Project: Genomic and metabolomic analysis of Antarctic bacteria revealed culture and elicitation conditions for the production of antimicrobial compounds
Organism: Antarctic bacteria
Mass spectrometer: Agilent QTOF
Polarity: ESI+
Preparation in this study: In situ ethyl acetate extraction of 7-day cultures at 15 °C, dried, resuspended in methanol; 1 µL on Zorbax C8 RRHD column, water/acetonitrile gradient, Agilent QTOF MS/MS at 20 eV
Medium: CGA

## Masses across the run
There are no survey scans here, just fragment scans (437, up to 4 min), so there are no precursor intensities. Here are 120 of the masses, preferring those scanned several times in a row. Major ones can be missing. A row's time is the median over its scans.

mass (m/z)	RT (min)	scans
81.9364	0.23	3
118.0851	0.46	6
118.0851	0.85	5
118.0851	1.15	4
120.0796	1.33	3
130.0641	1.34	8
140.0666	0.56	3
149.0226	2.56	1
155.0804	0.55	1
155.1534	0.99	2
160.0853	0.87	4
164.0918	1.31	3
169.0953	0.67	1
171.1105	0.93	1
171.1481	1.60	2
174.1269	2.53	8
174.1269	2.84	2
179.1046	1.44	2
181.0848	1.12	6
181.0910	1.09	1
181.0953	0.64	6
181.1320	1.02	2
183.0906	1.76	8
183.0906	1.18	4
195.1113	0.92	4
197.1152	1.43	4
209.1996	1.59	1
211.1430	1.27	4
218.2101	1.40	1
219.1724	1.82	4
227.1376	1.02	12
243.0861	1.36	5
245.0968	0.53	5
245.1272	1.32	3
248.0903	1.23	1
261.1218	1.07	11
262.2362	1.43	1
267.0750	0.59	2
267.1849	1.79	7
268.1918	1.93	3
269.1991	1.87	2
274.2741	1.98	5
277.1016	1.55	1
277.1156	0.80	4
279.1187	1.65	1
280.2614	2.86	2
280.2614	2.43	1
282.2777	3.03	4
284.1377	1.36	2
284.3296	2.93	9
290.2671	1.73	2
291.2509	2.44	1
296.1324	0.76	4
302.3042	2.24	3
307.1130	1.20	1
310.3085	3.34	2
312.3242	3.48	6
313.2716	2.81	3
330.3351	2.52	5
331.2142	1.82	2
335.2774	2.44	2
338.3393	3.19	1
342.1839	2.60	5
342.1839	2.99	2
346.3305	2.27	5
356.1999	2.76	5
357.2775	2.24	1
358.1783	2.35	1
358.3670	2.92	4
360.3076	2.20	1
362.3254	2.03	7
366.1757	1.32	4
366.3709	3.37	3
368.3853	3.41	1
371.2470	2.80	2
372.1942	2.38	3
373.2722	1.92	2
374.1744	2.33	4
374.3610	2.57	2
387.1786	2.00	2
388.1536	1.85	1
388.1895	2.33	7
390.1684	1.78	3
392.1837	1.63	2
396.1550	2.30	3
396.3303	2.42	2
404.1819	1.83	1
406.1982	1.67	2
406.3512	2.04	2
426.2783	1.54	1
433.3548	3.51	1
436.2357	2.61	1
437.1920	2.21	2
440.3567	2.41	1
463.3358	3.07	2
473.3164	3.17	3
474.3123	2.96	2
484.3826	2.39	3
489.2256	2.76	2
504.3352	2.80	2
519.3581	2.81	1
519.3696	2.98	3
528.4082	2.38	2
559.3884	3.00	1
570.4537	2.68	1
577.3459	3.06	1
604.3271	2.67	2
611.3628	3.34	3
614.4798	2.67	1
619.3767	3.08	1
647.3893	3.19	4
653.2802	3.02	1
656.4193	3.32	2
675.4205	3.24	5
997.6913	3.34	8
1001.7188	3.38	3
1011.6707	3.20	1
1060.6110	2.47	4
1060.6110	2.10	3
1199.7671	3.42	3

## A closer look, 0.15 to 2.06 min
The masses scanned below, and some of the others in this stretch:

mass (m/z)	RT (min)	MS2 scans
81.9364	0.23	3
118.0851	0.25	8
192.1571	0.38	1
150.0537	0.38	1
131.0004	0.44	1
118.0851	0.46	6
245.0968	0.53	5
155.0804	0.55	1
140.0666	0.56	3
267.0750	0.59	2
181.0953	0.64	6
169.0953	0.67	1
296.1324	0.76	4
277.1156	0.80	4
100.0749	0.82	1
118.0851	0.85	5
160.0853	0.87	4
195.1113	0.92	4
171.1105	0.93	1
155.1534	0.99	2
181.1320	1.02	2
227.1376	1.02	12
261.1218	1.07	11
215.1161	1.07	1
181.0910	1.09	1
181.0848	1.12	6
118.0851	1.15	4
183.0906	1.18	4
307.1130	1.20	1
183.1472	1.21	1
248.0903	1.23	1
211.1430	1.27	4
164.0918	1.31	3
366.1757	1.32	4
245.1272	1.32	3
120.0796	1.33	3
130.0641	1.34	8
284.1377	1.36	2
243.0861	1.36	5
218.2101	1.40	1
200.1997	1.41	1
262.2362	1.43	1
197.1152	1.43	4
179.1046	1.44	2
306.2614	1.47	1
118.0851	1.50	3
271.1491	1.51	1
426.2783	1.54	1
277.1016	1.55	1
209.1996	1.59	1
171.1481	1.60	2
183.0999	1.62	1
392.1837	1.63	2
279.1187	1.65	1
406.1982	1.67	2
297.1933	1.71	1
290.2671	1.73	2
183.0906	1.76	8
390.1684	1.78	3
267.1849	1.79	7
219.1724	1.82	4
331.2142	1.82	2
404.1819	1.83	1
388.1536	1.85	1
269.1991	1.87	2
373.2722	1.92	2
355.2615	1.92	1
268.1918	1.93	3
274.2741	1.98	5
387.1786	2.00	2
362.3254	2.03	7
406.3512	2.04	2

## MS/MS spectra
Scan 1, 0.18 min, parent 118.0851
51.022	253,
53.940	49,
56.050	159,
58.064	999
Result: Ion formula C5H12NO2+; adduct and structure open.
Fragment ions: 51.022 C4H3+; 56.050 C3H6N+ loss of C2H6O2; 58.064 C3H8N+ loss of C2H4O2

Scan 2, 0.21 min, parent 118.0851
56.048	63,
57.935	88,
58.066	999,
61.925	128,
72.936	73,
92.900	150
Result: Ion formula C5H12NO2+; adduct and structure open.
Fragment ions: 56.048 C3H6N+ loss of C2H6O2; 58.066 C3H8N+ loss of C2H4O2

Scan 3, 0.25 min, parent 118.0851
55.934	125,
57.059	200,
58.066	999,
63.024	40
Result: Ion formula C5H12NO2+; adduct and structure open. Class: Carboxylic acids and derivatives.
Fragment ions: 58.066 C3H8N+ loss of C2H4O2

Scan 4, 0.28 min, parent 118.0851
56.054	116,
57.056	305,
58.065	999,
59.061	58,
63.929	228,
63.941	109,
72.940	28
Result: Ion formula C5H12NO2+; adduct and structure open.
Fragment ions: 58.065 C3H8N+ loss of C2H4O2

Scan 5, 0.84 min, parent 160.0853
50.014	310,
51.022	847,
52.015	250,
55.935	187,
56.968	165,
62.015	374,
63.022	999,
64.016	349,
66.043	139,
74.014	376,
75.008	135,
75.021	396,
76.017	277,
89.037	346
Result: Ion C9H10N3+, likely [M+H]+ of C9H9N3; structure open.
Fragment ions: 51.022 C4H3+ loss of C5H7N3; 63.022 C5H3+ loss of C4H7N3; 89.037 C7H5+ loss of C2H5N3

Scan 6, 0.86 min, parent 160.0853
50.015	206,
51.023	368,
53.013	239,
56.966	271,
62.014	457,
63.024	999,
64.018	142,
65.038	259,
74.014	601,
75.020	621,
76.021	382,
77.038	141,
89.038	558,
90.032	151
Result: Ion C9H10N3+, likely [M+H]+ of C9H9N3; structure open.
Fragment ions: 51.023 C4H3+ loss of C5H7N3; 53.013 C2HN2+ loss of C7H9N; 63.024 C5H3+ loss of C4H7N3; 65.038 C5H5+ loss of C4H5N3; 77.038 C6H5+ loss of C3H5N3; 89.038 C7H5+ loss of C2H5N3; 90.032 C6H4N+ loss of C3H6N2

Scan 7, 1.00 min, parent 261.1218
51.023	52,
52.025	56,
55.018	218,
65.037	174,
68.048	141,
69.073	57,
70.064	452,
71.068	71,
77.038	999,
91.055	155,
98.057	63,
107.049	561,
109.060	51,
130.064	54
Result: [M+H]+ of C14H16N2O3: cyclo(tyrosyl-prolyl), O=C1NC(Cc2ccc(O)cc2)C(=O)N2CCCC12, or an isomer much like it.
Fragment ions: 51.023 C4H3+; 55.018 C3H3O+; 65.037 C5H5+ loss of C9H12N2O3; 68.048 C4H6N+ loss of C10H11NO3; 70.064 C4H8N+ loss of C10H9NO3; 77.038 C6H5+ loss of C8H12N2O3; 91.055 C7H7+ loss of C7H10N2O3; 107.049 C7H7O+ loss of C7H10N2O2; 109.060 C2H9N2O3+ loss of C12H8; 130.064 C9H8N+ loss of C5H9NO3

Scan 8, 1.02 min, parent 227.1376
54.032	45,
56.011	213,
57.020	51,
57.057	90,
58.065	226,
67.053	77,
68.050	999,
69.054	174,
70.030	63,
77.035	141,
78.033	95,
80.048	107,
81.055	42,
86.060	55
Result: Ion C11H19N2O3+, likely [M+H]+ of C11H18N2O3; structure open.
Ranked candidates for C11H18N2O3 [M+H]+: CC(C)CC1NC(=O)C2C(O)CCN2C1=O 0.10; cyclo(L-Leu-L-4-Hyp), CC(C)CC1NC(=O)C2CC(O)CN2C1=O 0.09; CCC(C)C1NC(=O)C2C(O)CCN2C1=O 0.06; CCC(C)C1NC(=O)C2CC(O)CN2C1=O 0.04; something else 0.71
Fragment ions: 54.032 C3H4N+ loss of C8H15NO3; 58.065 C3H8N+ loss of C8H11NO3; 67.053 C5H7+ loss of C6H12N2O3; 68.050 C4H6N+ loss of C7H13NO3; 78.033 C5H4N+ loss of C6H15NO3; 80.048 C5H6N+ loss of C6H13NO3; 86.060 C4H8NO+ loss of C7H11NO2

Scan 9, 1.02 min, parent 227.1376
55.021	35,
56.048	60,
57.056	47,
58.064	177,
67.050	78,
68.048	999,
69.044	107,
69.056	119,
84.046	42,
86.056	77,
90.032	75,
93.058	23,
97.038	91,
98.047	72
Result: Ion C11H19N2O3+, likely [M+H]+ of C11H18N2O3; structure open.
Ranked candidates for C11H18N2O3 [M+H]+: CC(C)CC1NC(=O)C2C(O)CCN2C1=O 0.10; cyclo(L-Leu-L-4-Hyp), CC(C)CC1NC(=O)C2CC(O)CN2C1=O 0.09; CCC(C)C1NC(=O)C2C(O)CCN2C1=O 0.06; CCC(C)C1NC(=O)C2CC(O)CN2C1=O 0.04; something else 0.71
Fragment ions: 56.048 C3H6N+ loss of C8H13NO3; 58.064 C3H8N+ loss of C8H11NO3; 68.048 C4H6N+ loss of C7H13NO3; 69.044 C3H5N2+ loss of C8H14O3; 90.032 C6H4N+; 97.038 C4H5N2O+ loss of C7H14O2

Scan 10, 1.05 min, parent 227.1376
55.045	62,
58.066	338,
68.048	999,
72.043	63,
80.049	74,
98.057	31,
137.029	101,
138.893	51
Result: Ion C11H19N2O3+, likely [M+H]+ of C11H18N2O3; structure open.
Ranked candidates for C11H18N2O3 [M+H]+: CC(C)CC1NC(=O)C2C(O)CCN2C1=O 0.10; cyclo(L-Leu-L-4-Hyp), CC(C)CC1NC(=O)C2CC(O)CN2C1=O 0.09; CCC(C)C1NC(=O)C2C(O)CCN2C1=O 0.06; CCC(C)C1NC(=O)C2CC(O)CN2C1=O 0.04; something else 0.71
Fragment ions: 58.066 C3H8N+ loss of C8H11NO3; 68.048 C4H6N+ loss of C7H13NO3; 72.043 C3H6NO+ loss of C8H13NO2; 80.049 C5H6N+ loss of C6H13NO3

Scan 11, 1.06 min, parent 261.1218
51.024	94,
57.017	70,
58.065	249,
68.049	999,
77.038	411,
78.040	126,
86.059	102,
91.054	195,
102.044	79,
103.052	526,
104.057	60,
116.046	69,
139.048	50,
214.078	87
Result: Ion C14H17N2O3+, likely [M+H]+ of C14H16N2O3; structure open.
Ranked candidates for C14H16N2O3 [M+H]+: cyclo(Phe-4-Hyp), O=C1C(Cc2ccccc2)N=C(O)C2CC(O)CN12 0.34; cyclo(-L-Phe-D-6-Hyp), O=C1C(Cc2ccccc2)N=C(O)C2(O)CCCN12 0.07; CC12CCC(=O)N1C(Cc1ccccc1)C(=O)N2O 0.06; O=C1NC(Cc2ccccc2)C(=O)N2CCC(O)C12 0.05; something else 0.48
Fragment ions: 51.024 C4H3+; 58.065 C3H8N+; 68.049 C4H6N+ loss of C10H11NO3; 77.038 C6H5+ loss of C8H12N2O3; 86.059 C4H8NO+ loss of C10H9NO2; 91.054 C7H7+ loss of C7H10N2O3; 139.048 C6H7N2O2+ loss of C8H10O

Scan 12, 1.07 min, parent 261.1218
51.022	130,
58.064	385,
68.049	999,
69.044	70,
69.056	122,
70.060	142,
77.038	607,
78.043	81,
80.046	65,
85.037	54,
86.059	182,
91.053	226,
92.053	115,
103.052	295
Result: Ion C14H17N2O3+, likely [M+H]+ of C14H16N2O3; structure open. Class: Carboxylic acids and derivatives.
Ranked candidates for C14H16N2O3 [M+H]+: cyclo(Phe-4-Hyp), O=C1C(Cc2ccccc2)N=C(O)C2CC(O)CN12 0.34; cyclo(-L-Phe-D-6-Hyp), O=C1C(Cc2ccccc2)N=C(O)C2(O)CCCN12 0.07; CC12CCC(=O)N1C(Cc1ccccc1)C(=O)N2O 0.06; O=C1NC(Cc2ccccc2)C(=O)N2CCC(O)C12 0.05; something else 0.48
Fragment ions: 51.022 C4H3+; 58.064 C3H8N+; 68.049 C4H6N+ loss of C10H11NO3; 69.044 C3H5N2+ loss of C11H12O3; 77.038 C6H5+ loss of C8H12N2O3; 86.059 C4H8NO+ loss of C10H9NO2; 91.053 C7H7+ loss of C7H10N2O3

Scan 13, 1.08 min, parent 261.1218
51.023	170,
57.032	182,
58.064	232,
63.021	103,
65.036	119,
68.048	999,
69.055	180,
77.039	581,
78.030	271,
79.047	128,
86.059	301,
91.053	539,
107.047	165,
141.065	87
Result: Ion C14H17N2O3+, likely [M+H]+ of C14H16N2O3; structure open.
Ranked candidates for C14H16N2O3 [M+H]+: cyclo(Phe-4-Hyp), O=C1C(Cc2ccccc2)N=C(O)C2CC(O)CN12 0.33; cyclo(-L-Phe-D-6-Hyp), O=C1C(Cc2ccccc2)N=C(O)C2(O)CCCN12 0.07; CC12CCC(=O)N1C(Cc1ccccc1)C(=O)N2O 0.06; O=C1NC(Cc2ccccc2)C(=O)N2CCC(O)C12 0.05; something else 0.49
Fragment ions: 51.023 C4H3+; 58.064 C3H8N+; 68.048 C4H6N+ loss of C10H11NO3; 77.039 C6H5+ loss of C8H12N2O3; 86.059 C4H8NO+ loss of C10H9NO2; 91.053 C7H7+ loss of C7H10N2O3; 107.047 C7H7O+ loss of C7H10N2O2; 141.065 C6H9N2O2+ loss of C8H8O

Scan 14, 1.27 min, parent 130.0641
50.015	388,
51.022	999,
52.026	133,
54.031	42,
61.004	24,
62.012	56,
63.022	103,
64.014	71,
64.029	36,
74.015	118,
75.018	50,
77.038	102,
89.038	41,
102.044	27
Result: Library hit: Quinoline; C9H7N; [M+H]+; c1ccc2ncccc2c1. A positional isomer or stereoisomer could give the same spectrum. Compound class: Quinolines and derivatives.
Fragment ions: 51.022 C4H3+ loss of C5H5N; 63.022 C5H3+ loss of C4H5N; 77.038 C6H5+ phenyl

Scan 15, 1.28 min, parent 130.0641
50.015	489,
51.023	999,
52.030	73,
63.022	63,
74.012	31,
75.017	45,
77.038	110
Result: [M+H]+, C9H7N, c1ccc2ncccc2c1, Quinoline [level 2]. Class: Organoheterocyclic compounds > Quinolines and derivatives.
Fragment ions: 51.023 C4H3+ loss of C5H5N; 63.022 C5H3+ loss of C4H5N; 77.038 C6H5+ phenyl

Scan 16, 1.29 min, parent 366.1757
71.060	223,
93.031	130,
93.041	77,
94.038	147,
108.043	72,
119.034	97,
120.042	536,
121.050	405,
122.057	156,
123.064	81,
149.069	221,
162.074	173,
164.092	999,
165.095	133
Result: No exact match. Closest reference: N6,N6-Dimethyladenosine, CN(C)c1ncnc2c1ncn2C1OC(CO)C(O)C1O ([M+H]+ 296.1353), shifted by +70.0419 (+C4H6O). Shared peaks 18, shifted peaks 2. Likely C16H23N5O5, observed as [M+H]+. Treat the relationship as a lead only.
Fragment ions: 71.060 C3H7N2+; 94.038 C4H4N3+; 123.064 C4H11O4+; 149.069 C8H9N2O+

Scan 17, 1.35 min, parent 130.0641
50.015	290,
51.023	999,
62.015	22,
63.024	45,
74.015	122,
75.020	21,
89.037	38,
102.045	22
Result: Putatively Quinoline (C9H7N, [M+H]+): c1ccc2ncccc2c1. Class: Organoheterocyclic compounds / Quinolines and derivatives.
Fragment ions: 51.023 C4H3+ loss of C5H5N; 63.024 C5H3+ loss of C4H5N

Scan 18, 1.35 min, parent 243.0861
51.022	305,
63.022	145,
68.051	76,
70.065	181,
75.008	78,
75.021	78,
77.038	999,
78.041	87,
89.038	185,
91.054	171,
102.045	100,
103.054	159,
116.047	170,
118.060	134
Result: Tentative: lumichrome (C12H10N4O2, [M+H]+), [nH]1c(=O)[nH]c(=O)c2nc3cc(C)c(C)cc3nc12, or a close isomer. Compound class: Organoheterocyclic compounds > Pteridines and derivatives.
Fragment ions: 51.022 C4H3+ loss of C8H8N4O2; 63.022 C5H3+ loss of C7H8N4O2; 77.038 C6H5+ loss of C6H6N4O2; 89.038 C7H5+ loss of C5H6N4O2; 91.054 C7H7+ loss of C5H4N4O2; 103.054 C8H7+ loss of C4H4N4O2

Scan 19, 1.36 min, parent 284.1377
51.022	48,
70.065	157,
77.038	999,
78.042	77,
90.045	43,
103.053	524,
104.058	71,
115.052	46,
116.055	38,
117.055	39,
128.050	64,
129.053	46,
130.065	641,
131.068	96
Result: C16H17N3O2, [M+H]+: cyclo(L-Trp-L-Pro) or an isomer (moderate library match). C(c1c[nH]c2ccccc12)C1NC(=O)C2CCCN2C1=O. Belongs to Organic acids and derivatives / Carboxylic acids and derivatives.
Fragment ions: 51.022 C4H3+; 70.065 C4H8N+; 77.038 C6H5+; 103.053 C8H7+ loss of C8H11N3O2; 128.050 C9H6N+ loss of C7H12N2O2; 130.065 C9H8N+ loss of C7H10N2O2

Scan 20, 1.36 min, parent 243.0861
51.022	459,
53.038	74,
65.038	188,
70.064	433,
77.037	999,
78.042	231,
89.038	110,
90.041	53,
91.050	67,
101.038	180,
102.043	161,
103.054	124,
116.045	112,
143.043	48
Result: Tentative: lumichrome (C12H10N4O2, [M+H]+), Cc1cc2nc3[nH]c(=O)[nH]c(=O)c3nc2cc1C, or a close isomer. Class: Pteridines and derivatives.
Fragment ions: 51.022 C4H3+ loss of C8H8N4O2; 65.038 C5H5+ loss of C7H6N4O2; 77.037 C6H5+ loss of C6H6N4O2; 89.038 C7H5+ loss of C5H6N4O2; 101.038 C8H5+ loss of C4H6N4O2; 103.054 C8H7+ loss of C4H4N4O2; 116.045 C3H6N3O2+ loss of C9H5N

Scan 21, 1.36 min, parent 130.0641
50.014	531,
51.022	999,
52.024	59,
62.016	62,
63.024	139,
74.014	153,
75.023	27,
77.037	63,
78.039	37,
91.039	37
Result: Quinoline, C9H7N, [M+H]+, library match (level 2). SMILES c1ccc2ccccc2n1.
Fragment ions: 51.022 C4H3+ loss of C5H5N; 63.024 C5H3+ loss of C4H5N; 77.037 C6H5+ phenyl

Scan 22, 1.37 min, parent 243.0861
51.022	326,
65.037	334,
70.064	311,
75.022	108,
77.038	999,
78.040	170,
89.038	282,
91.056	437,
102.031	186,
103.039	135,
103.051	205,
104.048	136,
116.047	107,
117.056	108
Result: [M+H]+ of C12H10N4O2: lumichrome, Cc1cc2nc3[nH]c(=O)[nH]c(=O)c3nc2cc1C. Class: Pteridines and derivatives.
Ranked candidates for C12H10N4O2 [M+H]+: lumichrome, Cc1cc2nc3[nH]c(=O)[nH]c(=O)c3nc2cc1C 0.96; something else 0.04
Fragment ions: 51.022 C4H3+ loss of C8H8N4O2; 77.038 C6H5+ phenyl; 89.038 C7H5+ loss of C5H6N4O2; 104.048 C7H6N+ loss of C5H5N3O2

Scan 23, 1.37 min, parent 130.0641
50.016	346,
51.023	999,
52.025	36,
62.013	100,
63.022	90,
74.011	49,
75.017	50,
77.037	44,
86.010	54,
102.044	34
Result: C9H7N, seen as [M+H]+. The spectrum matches Quinoline, c1ccnc2ccccc12 (MSI level 2). Belongs to Organoheterocyclic compounds > Quinolines and derivatives.
Fragment ions: 51.023 C4H3+ loss of C5H5N; 63.022 C5H3+ loss of C4H5N; 77.037 C6H5+ phenyl

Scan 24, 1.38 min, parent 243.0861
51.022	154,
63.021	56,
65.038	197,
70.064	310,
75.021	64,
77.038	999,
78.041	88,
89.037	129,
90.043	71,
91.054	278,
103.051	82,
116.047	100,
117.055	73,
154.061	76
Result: [M+H]+ of C12H10N4O2. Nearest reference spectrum lumichrome, Cc1cc2nc3[nH]c(=O)[nH]c(=O)c3nc2cc1C; the fit is partial, so an isomer is as likely. Compound class: Organoheterocyclic compounds / Pteridines and derivatives.
Fragment ions: 51.022 C4H3+ loss of C8H8N4O2; 65.038 C5H5+ loss of C7H6N4O2; 77.038 C6H5+ loss of C6H6N4O2; 89.037 C7H5+ loss of C5H6N4O2; 91.054 C7H7+ loss of C5H4N4O2

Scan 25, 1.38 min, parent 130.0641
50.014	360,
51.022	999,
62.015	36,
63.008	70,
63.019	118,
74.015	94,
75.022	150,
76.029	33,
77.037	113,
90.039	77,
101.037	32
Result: Neutral formula C9H7N ([M+H]+); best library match Quinoline, SMILES c1ccc2ncccc2c1.
Fragment ions: 51.022 C4H3+ loss of C5H5N; 77.037 C6H5+ phenyl

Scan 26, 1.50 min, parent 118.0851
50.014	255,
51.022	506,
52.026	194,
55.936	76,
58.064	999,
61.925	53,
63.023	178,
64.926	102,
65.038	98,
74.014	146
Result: Ion formula C5H12NO2+; adduct and structure open.
Fragment ions: 51.022 C4H3+; 58.064 C3H8N+ loss of C2H4O2; 65.038 C5H5+ loss of 2 H2O + NH3

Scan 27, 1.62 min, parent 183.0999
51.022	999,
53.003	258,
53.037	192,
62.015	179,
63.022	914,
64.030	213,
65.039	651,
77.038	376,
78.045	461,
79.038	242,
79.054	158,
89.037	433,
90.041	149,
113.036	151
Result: Ion C10H15O3+, likely [M+H]+ of C10H14O3; structure open.
Fragment ions: 51.022 C4H3+ loss of C6H12O3; 53.003 C3HO+ loss of C7H14O2; 53.037 C4H5+ loss of C6H10O3; 63.022 C5H3+ loss of C5H12O3; 65.039 C5H5+ loss of C5H10O3; 77.038 C6H5+ loss of C4H10O3; 79.038 C2H7O3+ loss of C8H8; 79.054 C6H7+ loss of C4H8O3; 89.037 C7H5+

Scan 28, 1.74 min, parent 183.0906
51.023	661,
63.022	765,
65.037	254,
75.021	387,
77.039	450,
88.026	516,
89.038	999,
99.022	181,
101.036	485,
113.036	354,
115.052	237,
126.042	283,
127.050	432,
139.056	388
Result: Ion C12H11N2+, likely [M+H]+ of C12H10N2; structure open.
Ranked candidates for C12H10N2 [M+H]+: 5,10-dihydrophenazine, c1ccc2c(c1)Nc1ccccc1N2 0.07; 9H-carbazol-3-amine, Nc1ccc2[nH]c3ccccc3c2c1 0.05; something else 0.88
Fragment ions: 51.023 C4H3+ loss of C8H8N2; 63.022 C5H3+ loss of C7H8N2; 65.037 C5H5+ loss of C7H6N2; 77.039 C6H5+ loss of C6H6N2; 89.038 C7H5+ loss of C5H6N2

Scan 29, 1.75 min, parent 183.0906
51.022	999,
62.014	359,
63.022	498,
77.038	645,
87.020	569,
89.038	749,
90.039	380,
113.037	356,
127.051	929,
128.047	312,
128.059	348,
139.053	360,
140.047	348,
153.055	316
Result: Ion C12H11N2+, likely [M+H]+ of C12H10N2; structure open.
Fragment ions: 51.022 C4H3+ loss of C8H8N2; 63.022 C5H3+ loss of C7H8N2; 77.038 C6H5+ loss of C6H6N2; 89.038 C7H5+ loss of C5H6N2; 113.037 C9H5+ loss of C3H6N2; 139.053 C11H7+ loss of CH4N2

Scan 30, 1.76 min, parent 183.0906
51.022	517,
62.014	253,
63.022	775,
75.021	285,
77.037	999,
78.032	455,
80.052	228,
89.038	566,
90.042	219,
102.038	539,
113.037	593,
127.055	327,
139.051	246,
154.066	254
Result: Ion formula C12H11N2+; adduct and structure open.
Fragment ions: 51.022 C4H3+ loss of C8H8N2; 63.022 C5H3+ loss of C7H8N2; 77.037 C6H5+ loss of C6H6N2; 89.038 C7H5+ loss of C5H6N2; 113.037 C9H5+ loss of C3H6N2; 127.055 C10H7+ loss of C2H4N2; 154.066 C11H8N+ loss of CH3N

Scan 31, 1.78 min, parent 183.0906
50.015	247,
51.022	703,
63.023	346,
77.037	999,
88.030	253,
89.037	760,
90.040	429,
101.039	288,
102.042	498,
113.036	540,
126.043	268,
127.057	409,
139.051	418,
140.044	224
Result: Ion C12H11N2+, likely [M+H]+ of C12H10N2; structure open.
Ranked candidates for C12H10N2 [M+H]+: 5,10-dihydrophenazine, c1ccc2c(c1)Nc1ccccc1N2 0.07; 9H-carbazol-3-amine, Nc1ccc2[nH]c3ccccc3c2c1 0.05; something else 0.88
Fragment ions: 51.022 C4H3+ loss of C8H8N2; 63.023 C5H3+ loss of C7H8N2; 77.037 C6H5+ loss of C6H6N2; 89.037 C7H5+ loss of C5H6N2; 101.039 C8H5+ loss of C4H6N2

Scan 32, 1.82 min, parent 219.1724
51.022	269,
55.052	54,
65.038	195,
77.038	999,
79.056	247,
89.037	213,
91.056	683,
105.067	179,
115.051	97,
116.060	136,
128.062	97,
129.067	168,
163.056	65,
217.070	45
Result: Ion formula C15H23O+; adduct and structure open.
Fragment ions: 51.022 C4H3+ loss of C11H20O; 55.052 C4H7+ loss of C11H16O; 65.038 C5H5+ loss of C10H18O; 77.038 C6H5+ loss of C9H18O; 79.056 C6H7+ loss of C9H16O; 89.037 C7H5+ loss of C8H18O; 91.056 C7H7+ loss of C8H16O

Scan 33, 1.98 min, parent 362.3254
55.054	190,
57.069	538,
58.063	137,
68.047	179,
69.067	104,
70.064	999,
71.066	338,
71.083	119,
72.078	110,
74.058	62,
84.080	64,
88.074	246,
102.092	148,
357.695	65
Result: Ion C20H44NO4+, likely [M+H]+ of C20H43NO4; structure open.
Ranked candidates for C20H43NO4 [M+H]+: CCCCCCCCCCCCN(CCOCCO)CCOCCO 0.22; CCCCCCCCCCCCOCCOCCN(CCO)CCO (in silico) 0.05; something else 0.73
Fragment ions: 55.054 C4H7+; 57.069 C4H9+; 70.064 C4H8N+; 74.058 C3H8NO+; 84.080 C5H10N+; 102.092 C5H12NO+

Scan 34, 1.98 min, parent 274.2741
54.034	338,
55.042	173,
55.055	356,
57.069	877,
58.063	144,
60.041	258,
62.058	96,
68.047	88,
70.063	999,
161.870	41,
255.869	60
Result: [M+H]+ of C16H35NO2. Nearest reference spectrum Lauryldiethanolamine, CCCCCCCCCCCCN(CCO)CCO; the fit is partial, so an isomer is as likely. Chain isomers are possible.
Fragment ions: 55.055 C4H7+; 57.069 C4H9+; 58.063 C3H8N+; 70.063 C4H8N+

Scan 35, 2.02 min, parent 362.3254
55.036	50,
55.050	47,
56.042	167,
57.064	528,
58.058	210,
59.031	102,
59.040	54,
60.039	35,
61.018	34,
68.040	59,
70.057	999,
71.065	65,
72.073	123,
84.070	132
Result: Ion formula probably C20H44NO4+. This scan alone may not settle the call. Much of the strong signal is not assigned to this ion.

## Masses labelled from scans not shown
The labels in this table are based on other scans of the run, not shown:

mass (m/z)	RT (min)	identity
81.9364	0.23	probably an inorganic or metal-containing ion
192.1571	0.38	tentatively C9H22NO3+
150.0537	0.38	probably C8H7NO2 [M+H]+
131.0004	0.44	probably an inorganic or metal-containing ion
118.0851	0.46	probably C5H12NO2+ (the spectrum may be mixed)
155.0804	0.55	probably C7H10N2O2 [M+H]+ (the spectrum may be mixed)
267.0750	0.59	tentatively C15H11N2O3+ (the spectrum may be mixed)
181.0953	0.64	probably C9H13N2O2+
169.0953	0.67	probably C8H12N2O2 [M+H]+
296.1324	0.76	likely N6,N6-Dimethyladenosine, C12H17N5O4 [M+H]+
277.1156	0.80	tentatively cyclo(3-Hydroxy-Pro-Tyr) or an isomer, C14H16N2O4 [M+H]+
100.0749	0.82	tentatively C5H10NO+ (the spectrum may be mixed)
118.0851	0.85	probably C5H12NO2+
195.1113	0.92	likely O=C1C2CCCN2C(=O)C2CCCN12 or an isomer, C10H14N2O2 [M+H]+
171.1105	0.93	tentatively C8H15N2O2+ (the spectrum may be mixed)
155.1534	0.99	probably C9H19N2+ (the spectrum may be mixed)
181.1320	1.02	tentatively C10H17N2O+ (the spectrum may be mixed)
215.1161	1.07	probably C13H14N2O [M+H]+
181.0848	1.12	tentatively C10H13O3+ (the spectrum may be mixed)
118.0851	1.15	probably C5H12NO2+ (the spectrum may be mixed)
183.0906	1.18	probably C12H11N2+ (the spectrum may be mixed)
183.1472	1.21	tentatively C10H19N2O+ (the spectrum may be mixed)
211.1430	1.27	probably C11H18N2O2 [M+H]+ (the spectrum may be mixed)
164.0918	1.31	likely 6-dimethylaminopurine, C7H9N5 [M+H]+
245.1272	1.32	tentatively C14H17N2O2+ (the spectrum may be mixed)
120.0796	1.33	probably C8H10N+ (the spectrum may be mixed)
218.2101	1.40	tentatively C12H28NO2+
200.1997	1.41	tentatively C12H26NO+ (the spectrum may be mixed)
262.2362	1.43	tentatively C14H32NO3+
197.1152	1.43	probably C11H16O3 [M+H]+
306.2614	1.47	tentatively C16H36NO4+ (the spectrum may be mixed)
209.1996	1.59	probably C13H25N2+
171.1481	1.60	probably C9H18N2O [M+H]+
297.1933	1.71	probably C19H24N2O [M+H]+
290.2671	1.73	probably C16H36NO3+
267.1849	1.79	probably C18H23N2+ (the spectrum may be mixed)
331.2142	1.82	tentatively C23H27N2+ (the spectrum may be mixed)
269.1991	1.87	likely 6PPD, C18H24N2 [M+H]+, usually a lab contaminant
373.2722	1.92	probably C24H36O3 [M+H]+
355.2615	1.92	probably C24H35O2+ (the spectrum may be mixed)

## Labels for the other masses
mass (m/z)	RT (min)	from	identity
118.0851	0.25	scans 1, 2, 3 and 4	C5H12NO2+
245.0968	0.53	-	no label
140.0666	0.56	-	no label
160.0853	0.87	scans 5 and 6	probably C9H9N3 [M+H]+
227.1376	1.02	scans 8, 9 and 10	probably C11H18N2O3 [M+H]+
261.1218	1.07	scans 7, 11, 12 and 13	cyclo(tyrosyl-prolyl) or an isomer, C14H16N2O3 [M+H]+
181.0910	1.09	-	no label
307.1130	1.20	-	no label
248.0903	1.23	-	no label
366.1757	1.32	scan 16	probably C16H23N5O5 [M+H]+
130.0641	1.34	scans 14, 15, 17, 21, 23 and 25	putatively Quinoline, C9H7N [M+H]+
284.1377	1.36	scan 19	tentatively cyclo(L-Trp-L-Pro) or an isomer, C16H17N3O2 [M+H]+
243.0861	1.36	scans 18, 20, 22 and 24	lumichrome, C12H10N4O2 [M+H]+
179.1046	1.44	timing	probably [M+H-H2O]+ of the molecule that gives 197.1152 (C11H16O3)
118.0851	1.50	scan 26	C5H12NO2+
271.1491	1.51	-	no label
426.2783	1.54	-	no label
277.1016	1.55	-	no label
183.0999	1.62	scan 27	probably C10H14O3 [M+H]+
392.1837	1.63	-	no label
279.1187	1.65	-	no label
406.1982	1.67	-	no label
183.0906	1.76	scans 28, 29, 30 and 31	probably C12H10N2 [M+H]+
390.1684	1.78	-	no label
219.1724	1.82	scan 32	C15H23O+
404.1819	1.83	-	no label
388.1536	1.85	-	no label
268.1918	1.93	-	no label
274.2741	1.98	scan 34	tentatively Lauryldiethanolamine or an isomer, C16H35NO2 [M+H]+, usually a lab contaminant
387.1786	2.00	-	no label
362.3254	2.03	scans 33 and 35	probably C20H43NO4 [M+H]+
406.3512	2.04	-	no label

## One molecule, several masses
- At 1.43 min, 2 masses probably come from one molecule, C11H16O3: 197.1152 [M+H]+ and 179.1046 [M+H-H2O]+.